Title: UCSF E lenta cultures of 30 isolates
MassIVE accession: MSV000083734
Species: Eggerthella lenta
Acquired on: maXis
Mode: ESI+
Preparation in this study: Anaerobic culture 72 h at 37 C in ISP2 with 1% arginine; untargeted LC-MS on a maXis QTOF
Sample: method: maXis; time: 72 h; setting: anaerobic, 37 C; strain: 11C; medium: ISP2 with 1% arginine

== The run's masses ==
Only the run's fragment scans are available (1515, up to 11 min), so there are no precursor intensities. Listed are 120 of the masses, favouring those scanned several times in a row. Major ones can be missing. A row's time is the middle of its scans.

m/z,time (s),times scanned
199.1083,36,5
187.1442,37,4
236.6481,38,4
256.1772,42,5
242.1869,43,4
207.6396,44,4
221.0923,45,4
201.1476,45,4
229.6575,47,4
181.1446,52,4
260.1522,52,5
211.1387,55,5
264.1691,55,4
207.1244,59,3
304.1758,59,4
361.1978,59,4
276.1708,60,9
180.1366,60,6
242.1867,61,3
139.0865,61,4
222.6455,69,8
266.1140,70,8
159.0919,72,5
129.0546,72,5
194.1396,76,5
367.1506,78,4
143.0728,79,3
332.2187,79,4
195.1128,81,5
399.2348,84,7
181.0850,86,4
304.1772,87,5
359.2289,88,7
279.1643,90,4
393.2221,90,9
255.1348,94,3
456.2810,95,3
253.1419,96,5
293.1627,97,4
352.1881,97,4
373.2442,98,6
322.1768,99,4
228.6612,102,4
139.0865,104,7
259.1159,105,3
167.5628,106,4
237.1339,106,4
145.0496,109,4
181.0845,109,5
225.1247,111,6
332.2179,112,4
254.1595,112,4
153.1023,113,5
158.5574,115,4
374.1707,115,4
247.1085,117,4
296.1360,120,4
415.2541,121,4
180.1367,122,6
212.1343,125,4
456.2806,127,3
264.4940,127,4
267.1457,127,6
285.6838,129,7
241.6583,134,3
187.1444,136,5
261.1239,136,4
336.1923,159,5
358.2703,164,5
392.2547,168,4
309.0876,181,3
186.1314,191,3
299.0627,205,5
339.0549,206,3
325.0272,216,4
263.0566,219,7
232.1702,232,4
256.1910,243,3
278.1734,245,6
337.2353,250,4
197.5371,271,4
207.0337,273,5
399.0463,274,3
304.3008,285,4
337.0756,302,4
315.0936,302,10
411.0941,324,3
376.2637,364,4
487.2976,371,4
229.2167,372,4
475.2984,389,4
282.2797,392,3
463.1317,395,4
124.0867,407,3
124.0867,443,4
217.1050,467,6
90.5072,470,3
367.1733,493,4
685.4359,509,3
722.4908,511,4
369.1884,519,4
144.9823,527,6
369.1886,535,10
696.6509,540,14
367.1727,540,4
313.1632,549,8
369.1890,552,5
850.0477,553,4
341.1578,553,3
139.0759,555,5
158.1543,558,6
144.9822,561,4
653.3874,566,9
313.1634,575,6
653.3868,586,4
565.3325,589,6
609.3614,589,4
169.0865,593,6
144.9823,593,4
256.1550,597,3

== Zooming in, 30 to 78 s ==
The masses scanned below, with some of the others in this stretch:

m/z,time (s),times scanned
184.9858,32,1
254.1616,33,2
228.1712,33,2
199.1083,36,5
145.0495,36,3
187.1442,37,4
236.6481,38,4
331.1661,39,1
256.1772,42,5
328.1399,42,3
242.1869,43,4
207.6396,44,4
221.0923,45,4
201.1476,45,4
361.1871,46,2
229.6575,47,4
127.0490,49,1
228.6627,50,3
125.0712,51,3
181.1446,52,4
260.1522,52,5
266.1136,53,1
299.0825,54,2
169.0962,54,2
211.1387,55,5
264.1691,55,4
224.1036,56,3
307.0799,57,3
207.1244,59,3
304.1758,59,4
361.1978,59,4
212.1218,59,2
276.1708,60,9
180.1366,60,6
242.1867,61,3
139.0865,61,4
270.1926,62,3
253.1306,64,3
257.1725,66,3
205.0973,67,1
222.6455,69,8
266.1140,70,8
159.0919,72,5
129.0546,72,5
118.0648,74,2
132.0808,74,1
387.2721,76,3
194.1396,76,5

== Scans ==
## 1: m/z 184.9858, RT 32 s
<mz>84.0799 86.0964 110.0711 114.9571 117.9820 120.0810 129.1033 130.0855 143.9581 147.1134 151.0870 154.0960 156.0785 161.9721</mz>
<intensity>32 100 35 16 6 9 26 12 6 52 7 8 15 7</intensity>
Reads as inorganic or metal-containing ion. This scan alone may not settle the call.

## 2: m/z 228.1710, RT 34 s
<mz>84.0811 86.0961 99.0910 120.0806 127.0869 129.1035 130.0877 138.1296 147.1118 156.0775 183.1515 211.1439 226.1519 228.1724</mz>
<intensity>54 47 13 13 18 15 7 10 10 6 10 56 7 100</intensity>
Likely formula C11H21N3O2 ([M+H]+, ion C11H22N3O2+).
Chance of each structure for C11H21N3O2 [M+H]+: 0.06 CC(C)CC1NC(=O)C(CCCN)NC1=O (in silico); 0.04 3-(4-aminobutyl)-6-propan-2-ylpiperazine-2,5-dione, CC(C)C1NC(=O)C(CCCCN)NC1=O (in silico); 0.90 not listed
Peaks: 84.0811 C5H10N+ (loss of C6H12N2O2); 86.0961 C5H12N+ (loss of C6H10N2O2); 99.0910 C5H11N2+ (loss of C6H11NO2); 120.0806 C8H10N+; 127.0869 C6H11N2O+ (loss of C5H11NO); 156.0775 C6H10N3O2+ (loss of C5H12); 211.1439 C11H19N2O2+ (loss of NH3); 228.1724 precursor

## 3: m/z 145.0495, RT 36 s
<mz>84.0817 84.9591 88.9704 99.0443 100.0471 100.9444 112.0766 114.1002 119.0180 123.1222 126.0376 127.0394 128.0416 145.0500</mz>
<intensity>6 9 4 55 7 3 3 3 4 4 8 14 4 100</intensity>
Neutral losses: H2O to 127.0394, CH2O2 to 99.0443. Fragments with one fitting formula: 127.0394 C6H7O3+.

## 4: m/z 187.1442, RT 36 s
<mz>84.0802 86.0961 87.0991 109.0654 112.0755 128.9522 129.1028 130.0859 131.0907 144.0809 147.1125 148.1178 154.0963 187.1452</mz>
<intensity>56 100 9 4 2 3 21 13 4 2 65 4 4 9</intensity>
Likely formula C9H18N2O2 ([M+H]+, ion C9H19N2O2+).
Peaks: 84.0802 C5H10N+ (loss of C4H9NO2); 86.0961 C5H12N+ (loss of C4H7NO2); 129.1028 C6H13N2O+ (loss of C3H6O); 130.0859 C6H12NO2+ (loss of C3H7N); 147.1125 C6H15N2O2+ (loss of C3H4); 187.1452 precursor

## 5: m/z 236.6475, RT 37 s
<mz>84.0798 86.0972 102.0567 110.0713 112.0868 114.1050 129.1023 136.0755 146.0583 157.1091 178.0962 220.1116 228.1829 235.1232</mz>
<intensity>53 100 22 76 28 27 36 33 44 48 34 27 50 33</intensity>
No annotation.

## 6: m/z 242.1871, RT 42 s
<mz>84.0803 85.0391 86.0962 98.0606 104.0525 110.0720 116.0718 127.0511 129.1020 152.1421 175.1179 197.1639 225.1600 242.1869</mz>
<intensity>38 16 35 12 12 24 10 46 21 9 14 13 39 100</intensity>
Ion formula C12H24N3O2+; adduct and structure open.
Peaks: 84.0803 C5H10N+ (loss of C7H14N2O2); 85.0391 C3H5N2O+ (loss of C9H19NO); 86.0962 C5H12N+ (loss of C7H12N2O2); 98.0606 C5H8NO+ (loss of C7H16N2O); 110.0720 C5H8N3+ (loss of C7H16O2); 116.0718 C5H10NO2+ (loss of C7H14N2); 127.0511 C5H7N2O2+ (loss of C7H17N); 129.1020 C6H13N2O+ (loss of C6H11NO); 225.1600 C12H21N2O2+ (loss of NH3); 242.1869 precursor

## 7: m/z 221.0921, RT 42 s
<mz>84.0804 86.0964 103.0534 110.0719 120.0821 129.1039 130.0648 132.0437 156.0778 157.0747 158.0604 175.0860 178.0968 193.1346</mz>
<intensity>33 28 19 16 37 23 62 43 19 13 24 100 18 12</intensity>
Likely formula C11H12N2O3 ([M+H]+, ion C11H13N2O3+).
Peaks: 84.0804 C5H10N+ (loss of C6H3NO3); 130.0648 C9H8N+ (loss of C2H5NO3); 132.0437 C8H6NO+ (loss of C3H7NO2); 158.0604 C10H8NO+ (loss of CH5NO2); 175.0860 C10H11N2O+ (loss of CH2O2)

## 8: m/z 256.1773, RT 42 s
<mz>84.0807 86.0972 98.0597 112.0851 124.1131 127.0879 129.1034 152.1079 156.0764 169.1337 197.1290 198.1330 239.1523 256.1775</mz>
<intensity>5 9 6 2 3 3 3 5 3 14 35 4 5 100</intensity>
Likely formula C11H21N5O2 ([M+H]+, ion C11H22N5O2+). Likely class: Carboxylic acids and derivatives.
Chance of each structure for C11H21N5O2 [M+H]+: 0.11 CC(C)C1NC(=O)C(CCCNC(=N)N)NC1=O (in silico); 0.89 not listed
Peaks: 84.0807 C5H10N+ (loss of C6H12N4O2); 86.0972 C5H12N+ (loss of C6H10N4O2); 98.0597 C5H8NO+ (loss of C6H14N4O); 124.1131 C8H14N+ (loss of C3H8N4O2); 127.0879 C6H11N2O+ (loss of C5H11N3O); 129.1034 C6H13N2O+ (loss of C5H9N3O); 152.1079 C9H14NO+ (loss of C2H8N4O); 156.0764 C6H10N3O2+ (loss of C5H12N2); 169.1337 C9H17N2O+ (loss of C2H5N3O); 197.1290 C10H17N2O2+ (loss of CH5N3); 256.1775 precursor

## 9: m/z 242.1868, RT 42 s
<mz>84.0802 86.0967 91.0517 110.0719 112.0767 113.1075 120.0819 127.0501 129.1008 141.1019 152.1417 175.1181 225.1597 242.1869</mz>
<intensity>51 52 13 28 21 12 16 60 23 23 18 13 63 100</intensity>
Ion formula C12H24N3O2+; adduct and structure open.
Peaks: 84.0802 C5H10N+ (loss of C7H14N2O2); 86.0967 C5H12N+ (loss of C7H12N2O2); 110.0719 C5H8N3+ (loss of C7H16O2); 112.0767 C6H10NO+ (loss of C6H14N2O); 113.1075 C6H13N2+ (loss of C6H11NO2); 120.0819 C8H10N+; 127.0501 C5H7N2O2+ (loss of C7H17N); 141.1019 C7H13N2O+ (loss of C5H11NO); 225.1597 C12H21N2O2+ (loss of NH3); 242.1869 precursor

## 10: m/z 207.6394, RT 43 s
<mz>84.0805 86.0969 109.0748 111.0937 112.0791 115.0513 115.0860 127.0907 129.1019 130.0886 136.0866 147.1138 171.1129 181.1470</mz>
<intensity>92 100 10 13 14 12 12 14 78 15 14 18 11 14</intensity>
No confident match or formula.

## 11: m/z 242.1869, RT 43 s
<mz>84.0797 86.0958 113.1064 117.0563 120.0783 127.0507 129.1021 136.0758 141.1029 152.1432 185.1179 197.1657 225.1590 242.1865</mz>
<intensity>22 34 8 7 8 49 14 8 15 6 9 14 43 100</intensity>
Ion formula C12H24N3O2+; adduct and structure open.
Peaks: 86.0958 C5H12N+ (loss of C7H12N2O2); 127.0507 C5H7N2O2+ (loss of C7H17N); 129.1021 C6H13N2O+ (loss of C6H11NO); 141.1029 C7H13N2O+ (loss of C5H11NO); 152.1432 C10H18N+ (loss of C2H6N2O2); 197.1657 C11H21N2O+ (loss of CH3NO); 225.1590 C12H21N2O2+ (loss of NH3); 242.1865 precursor

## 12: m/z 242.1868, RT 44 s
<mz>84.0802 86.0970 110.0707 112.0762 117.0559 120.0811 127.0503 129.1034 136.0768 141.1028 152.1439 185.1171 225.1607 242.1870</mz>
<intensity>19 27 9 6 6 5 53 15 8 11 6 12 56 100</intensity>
Ion formula C12H24N3O2+; adduct and structure open.
Peaks: 84.0802 C5H10N+ (loss of C7H14N2O2); 86.0970 C5H12N+ (loss of C7H12N2O2); 110.0707 C5H8N3+ (loss of C7H16O2); 112.0762 C6H10NO+ (loss of C6H14N2O); 120.0811 C8H10N+; 127.0503 C5H7N2O2+ (loss of C7H17N); 129.1034 C6H13N2O+ (loss of C6H11NO); 141.1028 C7H13N2O+ (loss of C5H11NO); 152.1439 C10H18N+ (loss of C2H6N2O2); 225.1607 C12H21N2O2+ (loss of NH3); 242.1870 precursor

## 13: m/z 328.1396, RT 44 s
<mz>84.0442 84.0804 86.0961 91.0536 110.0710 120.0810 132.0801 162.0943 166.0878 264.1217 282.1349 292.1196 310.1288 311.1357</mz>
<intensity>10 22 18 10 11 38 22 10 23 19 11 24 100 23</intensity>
Likely formula C15H21NO7 ([M+H]+, ion C15H22NO7+).
Chance of each structure for C15H21NO7 [M+H]+: 0.18 O=CC(NC(Cc1ccccc1)C(=O)O)C(O)C(O)C(O)CO; 0.82 not listed
Peaks: 84.0442 C4H6NO+; 84.0804 C5H10N+; 86.0961 C5H12N+; 91.0536 C7H7+; 120.0810 C8H10N+; 132.0801 C9H10N+ (loss of C6H12O7); 282.1349 C14H20NO5+ (loss of CH2O2); 292.1196 C15H18NO5+ (loss of 2 H2O); 310.1288 C15H20NO6+ (loss of H2O); 311.1357 C15H21NO6+•

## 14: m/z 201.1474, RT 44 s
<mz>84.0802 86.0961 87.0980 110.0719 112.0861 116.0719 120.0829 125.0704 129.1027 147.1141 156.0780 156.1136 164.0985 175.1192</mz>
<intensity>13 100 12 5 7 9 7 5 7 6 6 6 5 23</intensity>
Fragments with one fitting formula: 129.1027 C6H13N2O+.

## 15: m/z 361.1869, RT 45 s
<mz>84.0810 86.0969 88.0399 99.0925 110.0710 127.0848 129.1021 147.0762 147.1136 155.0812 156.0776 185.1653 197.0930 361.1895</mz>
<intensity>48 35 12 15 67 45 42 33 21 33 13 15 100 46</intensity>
Fragments with one fitting formula: 147.0762 C5H11N2O3+, 110.0710 C5H8N3+, 99.0925 C5H11N2+, 88.0399 C3H6NO2+, 86.0969 C5H12N+, 84.0810 C5H10N+. Possible markers: 110.0710 (histidine immonium), 86.0969 (leucine or isoleucine immonium), 84.0810 (lysine or pipecolate immonium). Candidate ion formulas, none certain: C18H25N4O4+ 0.11.

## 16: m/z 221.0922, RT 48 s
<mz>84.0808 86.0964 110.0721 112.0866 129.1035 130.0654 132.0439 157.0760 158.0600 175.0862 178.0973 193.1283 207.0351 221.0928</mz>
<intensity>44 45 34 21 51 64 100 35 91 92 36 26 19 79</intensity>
Likely formula C11H12N2O3 ([M+H]+, ion C11H13N2O3+).
Chance of each structure for C11H12N2O3 [M+H]+: 0.14 2-hydroxy-tryptophan, NC(Cc1c(O)[nH]c2ccccc12)C(=O)O; 0.05 Oxindolylalanine, NC(CC1C(=O)Nc2ccccc21)C(=O)O; 0.81 not listed
Peaks: 84.0808 C5H10N+ (loss of C6H3NO3); 130.0654 C9H8N+ (loss of C2H5NO3); 132.0439 C8H6NO+ (loss of C3H7NO2); 157.0760 C10H9N2+ (loss of CH2O2 + H2O); 158.0600 C10H8NO+ (loss of CH5NO2); 175.0862 C10H11N2O+ (loss of CH2O2); 221.0928 precursor

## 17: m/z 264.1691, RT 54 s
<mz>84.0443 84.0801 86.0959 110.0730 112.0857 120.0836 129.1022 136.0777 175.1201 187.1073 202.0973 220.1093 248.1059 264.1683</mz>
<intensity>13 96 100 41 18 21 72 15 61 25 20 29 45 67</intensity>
Ion formula C12H23N3NaO2+; adduct and structure open. This ion alone may not settle the call.
Peaks: 84.0443 C4H6NO+ (loss of C8H17N2NaO); 84.0801 C5H10N+ (loss of C7H13N2NaO2); 86.0959 C5H12N+ (loss of C7H11N2NaO2); 112.0857 C3H11N3Na+ (loss of C9H12O2); 129.1022 C6H13N2O+ (loss of C6H10NNaO); 175.1201 C9H16N2Na+ (loss of C3H7NO2); 264.1683 precursor

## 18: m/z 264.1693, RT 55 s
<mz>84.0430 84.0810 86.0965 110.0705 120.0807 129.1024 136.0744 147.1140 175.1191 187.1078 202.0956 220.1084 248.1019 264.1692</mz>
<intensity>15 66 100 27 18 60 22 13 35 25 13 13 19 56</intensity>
Ion formula C12H23N3NaO2+; adduct and structure open. This ion alone may not settle the call.
Peaks: 84.0430 C2H7NNaO+ (loss of C10H16N2O); 84.0810 C5H10N+ (loss of C7H13N2NaO2); 86.0965 C5H12N+ (loss of C7H11N2NaO2); 120.0807 C8H10N+; 129.1024 C6H13N2O+ (loss of C6H10NNaO); 136.0744 C6H11NNaO+ (loss of C6H12N2O); 264.1692 precursor

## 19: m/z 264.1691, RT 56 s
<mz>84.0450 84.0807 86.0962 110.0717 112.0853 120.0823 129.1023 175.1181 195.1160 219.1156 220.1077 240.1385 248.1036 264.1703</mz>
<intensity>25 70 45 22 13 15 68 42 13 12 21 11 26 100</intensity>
Ion formula C12H23N3NaO2+; adduct and structure open. This ion alone may not settle the call.
Peaks: 84.0450 C4H6NO+ (loss of C8H17N2NaO); 84.0807 C5H10N+ (loss of C7H13N2NaO2); 86.0962 C5H12N+ (loss of C7H11N2NaO2); 110.0717 C5H8N3+ (loss of C7H15NaO2); 112.0853 C3H11N3Na+ (loss of C9H12O2); 129.1023 C6H13N2O+ (loss of C6H10NNaO); 264.1703 precursor

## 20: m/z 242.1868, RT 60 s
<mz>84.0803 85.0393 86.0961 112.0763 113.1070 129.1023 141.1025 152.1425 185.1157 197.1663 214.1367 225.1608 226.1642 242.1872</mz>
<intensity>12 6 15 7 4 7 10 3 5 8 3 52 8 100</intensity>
Likely formula C12H23N3O2 ([M+H]+, ion C12H24N3O2+).
Chance of each structure for C12H23N3O2 [M+H]+: 0.11 3-(4-aminobutyl)-6-(2-methylpropyl)piperazine-2,5-dione, CC(C)CC1NC(=O)C(CCCCN)NC1=O; 0.03 3-(4-aminobutyl)-6-[(2S)-butan-2-yl]piperazine-2,5-dione, CCC(C)C1NC(=O)C(CCCCN)NC1=O (in silico); 0.86 not listed
Peaks: 84.0803 C5H10N+ (loss of C7H14N2O2); 85.0393 C3H5N2O+ (loss of C9H19NO); 86.0961 C5H12N+ (loss of C7H12N2O2); 112.0763 C6H10NO+ (loss of C6H14N2O); 113.1070 C6H13N2+ (loss of C6H11NO2); 129.1023 C6H13N2O+ (loss of C6H11NO); 141.1025 C7H13N2O+ (loss of C5H11NO); 197.1663 C11H21N2O+ (loss of CH3NO); 225.1608 C12H21N2O2+ (loss of NH3); 242.1872 precursor

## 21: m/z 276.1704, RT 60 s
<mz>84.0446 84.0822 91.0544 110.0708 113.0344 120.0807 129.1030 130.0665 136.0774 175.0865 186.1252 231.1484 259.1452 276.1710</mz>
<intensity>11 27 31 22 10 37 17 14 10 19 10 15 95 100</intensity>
Ion formula C15H22N3O2+; adduct and structure open. Likely class: Carboxylic acids and derivatives.
Chance of each structure for C15H21N3O2 [M+H]+: 0.41 3-(4-aminobutyl)-6-benzylpiperazine-2,5-dione, NCCCCC1NC(=O)C(Cc2ccccc2)NC1=O; 0.59 not listed
Peaks: 84.0446 C4H6NO+ (loss of C11H16N2O); 91.0544 C7H7+ (loss of C8H15N3O2); 110.0708 C5H8N3+ (loss of C10H14O2); 113.0344 C4H5N2O2+ (loss of C11H17N); 120.0807 C8H10N+ (loss of C7H12N2O2); 129.1030 C6H13N2O+ (loss of C9H9NO); 175.0865 C10H11N2O+ (loss of C5H11NO); 186.1252 C8H16N3O2+ (loss of C7H6); 231.1484 C14H19N2O+ (loss of CH3NO); 259.1452 C15H19N2O2+ (loss of NH3); 276.1710 precursor

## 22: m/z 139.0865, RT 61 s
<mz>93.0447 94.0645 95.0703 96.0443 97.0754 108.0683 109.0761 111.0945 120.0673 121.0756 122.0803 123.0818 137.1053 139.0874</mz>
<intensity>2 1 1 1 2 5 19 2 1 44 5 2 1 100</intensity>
Likely formula C7H10N2O ([M+H]+, ion C7H11N2O+).
Chance of each structure for C7H10N2O [M+H]+: 0.30 2-(3-methylpyrazin-2-yl)ethanol, Cc1nccnc1CCO; 0.21 2-(6-methylpyrazin-2-yl)ethanol, Cc1cncc(CCO)n1; 0.05 2-(5-methylpyrazin-2-yl)ethanol, Cc1cnc(CCO)cn1; 0.03 3-(2-methyl-1H-imidazol-5-yl)prop-2-en-1-ol, Cc1ncc(C=CCO)[nH]1; 0.41 not listed
Peaks: 93.0447 C5H5N2+ (loss of C2H6O); 97.0754 C5H9N2+ (loss of C2H2O); 108.0683 C6H8N2+•; 109.0761 C6H9N2+ (loss of CH2O); 121.0756 C7H9N2+ (loss of H2O); 139.0874 precursor

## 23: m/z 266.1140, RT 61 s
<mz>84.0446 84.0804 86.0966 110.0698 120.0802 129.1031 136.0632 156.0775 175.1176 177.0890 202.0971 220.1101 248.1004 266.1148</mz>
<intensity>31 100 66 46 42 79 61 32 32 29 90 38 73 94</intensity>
Best ion formula, uncertain: C12H16N3O4+.
Chance of each structure for C12H15N3O4 [M+H]+: 0.18 O=C(O)C(Cc1cnc[nH]1)NCc1ccc(CO)o1; 0.82 not listed
Peaks: 84.0446 C4H6NO+ (loss of C8H10N2O3); 84.0804 C5H10N+ (loss of C7H6N2O4); 86.0966 C5H12N+ (loss of C7H4N2O4); 120.0802 C8H10N+ (loss of C4H6N2O4); 129.1031 C6H13N2O+ (loss of C6H3NO3); 136.0632 C7H8N2O+•; 156.0775 C6H10N3O2+ (loss of C6H6O2); 177.0890 C9H11N3O+•; 202.0971 C11H12N3O+ (loss of CH2O2 + H2O); 266.1148 precursor

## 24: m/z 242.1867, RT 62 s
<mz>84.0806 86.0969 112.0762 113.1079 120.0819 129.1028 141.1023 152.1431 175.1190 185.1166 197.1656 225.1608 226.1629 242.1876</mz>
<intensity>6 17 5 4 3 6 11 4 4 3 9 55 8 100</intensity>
Ion formula C12H24N3O2+; adduct and structure open.
Peaks: 84.0806 C5H10N+ (loss of C7H14N2O2); 86.0969 C5H12N+ (loss of C7H12N2O2); 112.0762 C6H10NO+ (loss of C6H14N2O); 113.1079 C6H13N2+ (loss of C6H11NO2); 120.0819 C8H10N+; 129.1028 C6H13N2O+ (loss of C6H11NO); 141.1023 C7H13N2O+ (loss of C5H11NO); 152.1431 C10H18N+ (loss of C2H6N2O2); 197.1656 C11H21N2O+ (loss of CH3NO); 225.1608 C12H21N2O2+ (loss of NH3); 242.1876 precursor

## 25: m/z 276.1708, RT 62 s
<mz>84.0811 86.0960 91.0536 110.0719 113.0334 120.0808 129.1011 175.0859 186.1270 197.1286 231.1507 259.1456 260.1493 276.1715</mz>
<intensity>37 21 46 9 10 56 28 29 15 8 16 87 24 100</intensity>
Ion formula C15H22N3O2+; adduct and structure open. Likely class: Carboxylic acids and derivatives.
Chance of each structure for C15H21N3O2 [M+H]+: 0.41 3-(4-aminobutyl)-6-benzylpiperazine-2,5-dione, NCCCCC1NC(=O)C(Cc2ccccc2)NC1=O; 0.59 not listed
Peaks: 84.0811 C5H10N+ (loss of C10H12N2O2); 86.0960 C5H12N+ (loss of C10H10N2O2); 91.0536 C7H7+ (loss of C8H15N3O2); 110.0719 C5H8N3+ (loss of C10H14O2); 120.0808 C8H10N+ (loss of C7H12N2O2); 175.0859 C10H11N2O+ (loss of C5H11NO); 186.1270 C13H16N+ (loss of C2H6N2O2); 197.1286 C10H17N2O2+ (loss of C5H5N); 231.1507 C14H19N2O+ (loss of CH3NO); 259.1456 C15H19N2O2+ (loss of NH3); 276.1715 precursor

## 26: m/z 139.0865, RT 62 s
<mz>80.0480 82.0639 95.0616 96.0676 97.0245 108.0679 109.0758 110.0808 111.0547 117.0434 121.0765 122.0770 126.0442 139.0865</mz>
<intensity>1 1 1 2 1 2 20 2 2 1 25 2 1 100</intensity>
Likely formula C7H10N2O ([M+H]+, ion C7H11N2O+).
Chance of each structure for C7H10N2O [M+H]+: 0.30 2-(3-methylpyrazin-2-yl)ethanol, Cc1nccnc1CCO; 0.21 2-(6-methylpyrazin-2-yl)ethanol, Cc1cncc(CCO)n1; 0.05 2-(5-methylpyrazin-2-yl)ethanol, Cc1cnc(CCO)cn1; 0.03 3-(2-methyl-1H-imidazol-5-yl)prop-2-en-1-ol, Cc1ncc(C=CCO)[nH]1; 0.41 not listed
Peaks: 109.0758 C6H9N2+ (loss of CH2O); 111.0547 C5H7N2O+ (loss of C2H4); 121.0765 C7H9N2+ (loss of H2O); 139.0865 precursor

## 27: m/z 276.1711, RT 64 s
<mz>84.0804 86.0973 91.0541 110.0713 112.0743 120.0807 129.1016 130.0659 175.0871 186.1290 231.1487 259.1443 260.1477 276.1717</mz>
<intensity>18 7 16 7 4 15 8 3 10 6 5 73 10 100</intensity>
Ion formula C15H22N3O2+; adduct and structure open. Likely class: Carboxylic acids and derivatives.
Chance of each structure for C15H21N3O2 [M+H]+: 0.41 3-(4-aminobutyl)-6-benzylpiperazine-2,5-dione, NCCCCC1NC(=O)C(Cc2ccccc2)NC1=O; 0.59 not listed
Peaks: 84.0804 C5H10N+ (loss of C10H12N2O2); 86.0973 C5H12N+ (loss of C10H10N2O2); 91.0541 C7H7+ (loss of C8H15N3O2); 110.0713 C5H8N3+ (loss of C10H14O2); 120.0807 C8H10N+ (loss of C7H12N2O2); 129.1016 C6H13N2O+ (loss of C9H9NO); 130.0659 C9H8N+ (loss of C6H14N2O2); 175.0871 C10H11N2O+ (loss of C5H11NO); 186.1290 C13H16N+ (loss of C2H6N2O2); 231.1487 C14H19N2O+ (loss of CH3NO); 259.1443 C15H19N2O2+ (loss of NH3); 276.1717 precursor

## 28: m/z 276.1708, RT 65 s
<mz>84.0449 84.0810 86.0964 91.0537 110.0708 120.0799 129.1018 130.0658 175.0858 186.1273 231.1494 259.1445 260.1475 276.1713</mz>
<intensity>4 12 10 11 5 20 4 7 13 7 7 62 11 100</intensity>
Ion formula C15H22N3O2+; adduct and structure open. Likely class: Carboxylic acids and derivatives.
Chance of each structure for C15H21N3O2 [M+H]+: 0.41 3-(4-aminobutyl)-6-benzylpiperazine-2,5-dione, NCCCCC1NC(=O)C(Cc2ccccc2)NC1=O; 0.59 not listed
Peaks: 84.0449 C4H6NO+ (loss of C11H16N2O); 84.0810 C5H10N+ (loss of C10H12N2O2); 86.0964 C5H12N+ (loss of C10H10N2O2); 91.0537 C7H7+ (loss of C8H15N3O2); 110.0708 C5H8N3+ (loss of C10H14O2); 129.1018 C6H13N2O+ (loss of C9H9NO); 130.0658 C9H8N+ (loss of C6H14N2O2); 175.0858 C10H11N2O+ (loss of C5H11NO); 186.1273 C13H16N+ (loss of C2H6N2O2); 231.1494 C14H19N2O+ (loss of CH3NO); 259.1445 C15H19N2O2+ (loss of NH3); 276.1713 precursor

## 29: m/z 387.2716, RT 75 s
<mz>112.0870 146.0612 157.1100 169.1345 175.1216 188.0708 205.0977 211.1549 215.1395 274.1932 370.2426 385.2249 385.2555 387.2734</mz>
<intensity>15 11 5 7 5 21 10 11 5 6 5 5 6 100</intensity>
Likely formula C17H34N6O4 ([M+H]+, ion C17H35N6O4+). Likely class: Polypeptides.
Peaks: 112.0870 C5H10N3+; 146.0612 C9H8NO+; 169.1345 C9H17N2O+; 188.0708 C11H10NO2+; 205.0977 C11H13N2O2+; 211.1549 C10H19N4O+ (loss of C7H16N2O3); 215.1395 C10H19N2O3+ (loss of C7H16N4O); 274.1932 C16H24N3O+; 387.2734 precursor

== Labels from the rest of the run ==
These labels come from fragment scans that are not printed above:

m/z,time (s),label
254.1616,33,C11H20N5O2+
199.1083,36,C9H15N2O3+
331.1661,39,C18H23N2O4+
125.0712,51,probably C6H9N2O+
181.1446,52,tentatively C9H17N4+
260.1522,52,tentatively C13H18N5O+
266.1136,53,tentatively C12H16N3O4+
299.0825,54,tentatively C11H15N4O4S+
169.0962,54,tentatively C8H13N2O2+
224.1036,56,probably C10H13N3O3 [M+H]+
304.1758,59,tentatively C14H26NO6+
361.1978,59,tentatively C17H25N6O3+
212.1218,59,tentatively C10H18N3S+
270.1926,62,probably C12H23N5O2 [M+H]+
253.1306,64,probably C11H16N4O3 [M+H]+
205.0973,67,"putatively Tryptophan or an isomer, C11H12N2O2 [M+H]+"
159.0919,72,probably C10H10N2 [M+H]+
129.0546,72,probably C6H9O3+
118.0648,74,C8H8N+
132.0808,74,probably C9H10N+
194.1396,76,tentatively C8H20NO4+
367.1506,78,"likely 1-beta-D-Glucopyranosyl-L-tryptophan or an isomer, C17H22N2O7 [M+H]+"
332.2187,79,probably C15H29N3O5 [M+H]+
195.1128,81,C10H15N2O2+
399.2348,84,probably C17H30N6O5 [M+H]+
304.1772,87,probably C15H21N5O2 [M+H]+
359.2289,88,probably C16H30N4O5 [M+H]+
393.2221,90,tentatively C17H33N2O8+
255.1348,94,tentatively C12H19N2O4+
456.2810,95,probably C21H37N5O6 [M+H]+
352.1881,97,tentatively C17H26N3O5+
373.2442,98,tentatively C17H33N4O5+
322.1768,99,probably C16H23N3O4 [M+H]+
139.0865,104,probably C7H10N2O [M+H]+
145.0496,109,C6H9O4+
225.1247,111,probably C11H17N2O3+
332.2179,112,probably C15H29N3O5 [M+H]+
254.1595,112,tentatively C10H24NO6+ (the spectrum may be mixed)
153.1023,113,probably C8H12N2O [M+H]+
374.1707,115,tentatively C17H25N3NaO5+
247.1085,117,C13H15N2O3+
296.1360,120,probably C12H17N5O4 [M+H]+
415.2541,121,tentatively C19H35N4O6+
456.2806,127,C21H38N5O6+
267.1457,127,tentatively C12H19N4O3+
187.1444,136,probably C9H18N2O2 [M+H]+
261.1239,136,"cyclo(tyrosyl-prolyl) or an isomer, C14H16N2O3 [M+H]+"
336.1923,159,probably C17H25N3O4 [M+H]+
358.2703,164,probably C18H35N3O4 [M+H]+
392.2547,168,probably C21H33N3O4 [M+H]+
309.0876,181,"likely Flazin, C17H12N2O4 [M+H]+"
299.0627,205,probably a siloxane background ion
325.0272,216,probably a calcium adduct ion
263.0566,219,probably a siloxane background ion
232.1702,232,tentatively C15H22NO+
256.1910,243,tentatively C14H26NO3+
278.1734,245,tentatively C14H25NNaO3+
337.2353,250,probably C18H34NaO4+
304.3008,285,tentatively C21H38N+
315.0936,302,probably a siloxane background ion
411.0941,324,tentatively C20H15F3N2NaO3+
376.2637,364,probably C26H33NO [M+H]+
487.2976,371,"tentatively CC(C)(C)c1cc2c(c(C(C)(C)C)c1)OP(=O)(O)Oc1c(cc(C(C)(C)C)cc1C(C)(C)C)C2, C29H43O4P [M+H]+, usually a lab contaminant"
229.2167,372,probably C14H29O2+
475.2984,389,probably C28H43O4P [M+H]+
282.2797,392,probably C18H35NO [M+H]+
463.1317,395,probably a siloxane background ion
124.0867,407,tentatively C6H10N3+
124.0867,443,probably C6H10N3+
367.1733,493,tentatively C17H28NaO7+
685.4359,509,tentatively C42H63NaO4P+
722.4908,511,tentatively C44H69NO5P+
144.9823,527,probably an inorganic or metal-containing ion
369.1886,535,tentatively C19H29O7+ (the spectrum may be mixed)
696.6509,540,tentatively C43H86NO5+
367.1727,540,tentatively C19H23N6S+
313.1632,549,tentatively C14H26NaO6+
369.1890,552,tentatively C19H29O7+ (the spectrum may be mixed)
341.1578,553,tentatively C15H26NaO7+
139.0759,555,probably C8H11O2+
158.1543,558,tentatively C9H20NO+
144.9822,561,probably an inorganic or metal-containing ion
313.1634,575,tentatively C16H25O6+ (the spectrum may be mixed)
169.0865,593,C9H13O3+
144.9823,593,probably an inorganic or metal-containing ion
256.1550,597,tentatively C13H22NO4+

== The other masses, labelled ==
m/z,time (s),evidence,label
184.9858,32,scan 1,probably an inorganic or metal-containing ion
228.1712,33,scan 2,probably C11H21N3O2 [M+H]+
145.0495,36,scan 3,unassigned
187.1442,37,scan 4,probably C9H18N2O2 [M+H]+
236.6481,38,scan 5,unassigned
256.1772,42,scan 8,probably C11H21N5O2 [M+H]+
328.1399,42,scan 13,probably C15H21NO7 [M+H]+
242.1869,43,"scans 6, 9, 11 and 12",C12H24N3O2+
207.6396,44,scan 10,unassigned
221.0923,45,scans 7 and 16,probably C11H12N2O3 [M+H]+
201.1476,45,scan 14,unassigned
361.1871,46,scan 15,unassigned
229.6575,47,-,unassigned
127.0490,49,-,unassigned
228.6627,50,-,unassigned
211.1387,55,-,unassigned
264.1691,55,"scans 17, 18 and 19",probably C12H23N3NaO2+
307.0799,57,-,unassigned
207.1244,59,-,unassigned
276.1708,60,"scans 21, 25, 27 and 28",C15H22N3O2+
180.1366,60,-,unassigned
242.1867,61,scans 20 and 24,probably C12H23N3O2 [M+H]+
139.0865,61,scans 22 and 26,probably C7H10N2O [M+H]+
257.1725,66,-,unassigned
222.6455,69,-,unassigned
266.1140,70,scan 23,tentatively C12H16N3O4+
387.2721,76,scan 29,probably C17H34N6O4 [M+H]+
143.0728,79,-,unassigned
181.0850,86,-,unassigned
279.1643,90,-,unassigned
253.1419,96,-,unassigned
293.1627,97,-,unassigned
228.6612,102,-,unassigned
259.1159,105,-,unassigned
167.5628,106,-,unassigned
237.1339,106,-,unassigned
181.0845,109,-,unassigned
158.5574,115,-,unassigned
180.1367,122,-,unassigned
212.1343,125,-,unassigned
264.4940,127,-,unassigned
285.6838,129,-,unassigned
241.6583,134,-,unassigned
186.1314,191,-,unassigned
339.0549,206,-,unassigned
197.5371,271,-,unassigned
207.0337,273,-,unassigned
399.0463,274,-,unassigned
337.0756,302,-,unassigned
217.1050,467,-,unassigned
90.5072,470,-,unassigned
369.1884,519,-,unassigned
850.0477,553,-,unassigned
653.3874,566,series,"likely a PEG-type polymer or detergent, in a series 44.026 Da apart in neutral mass"
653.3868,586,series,"likely a PEG-type polymer or detergent, in a series 44.026 Da apart in neutral mass"
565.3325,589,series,"likely a PEG-type polymer or detergent, in a series 44.026 Da apart in neutral mass"
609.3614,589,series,"likely a PEG-type polymer or detergent, in a series 44.026 Da apart in neutral mass"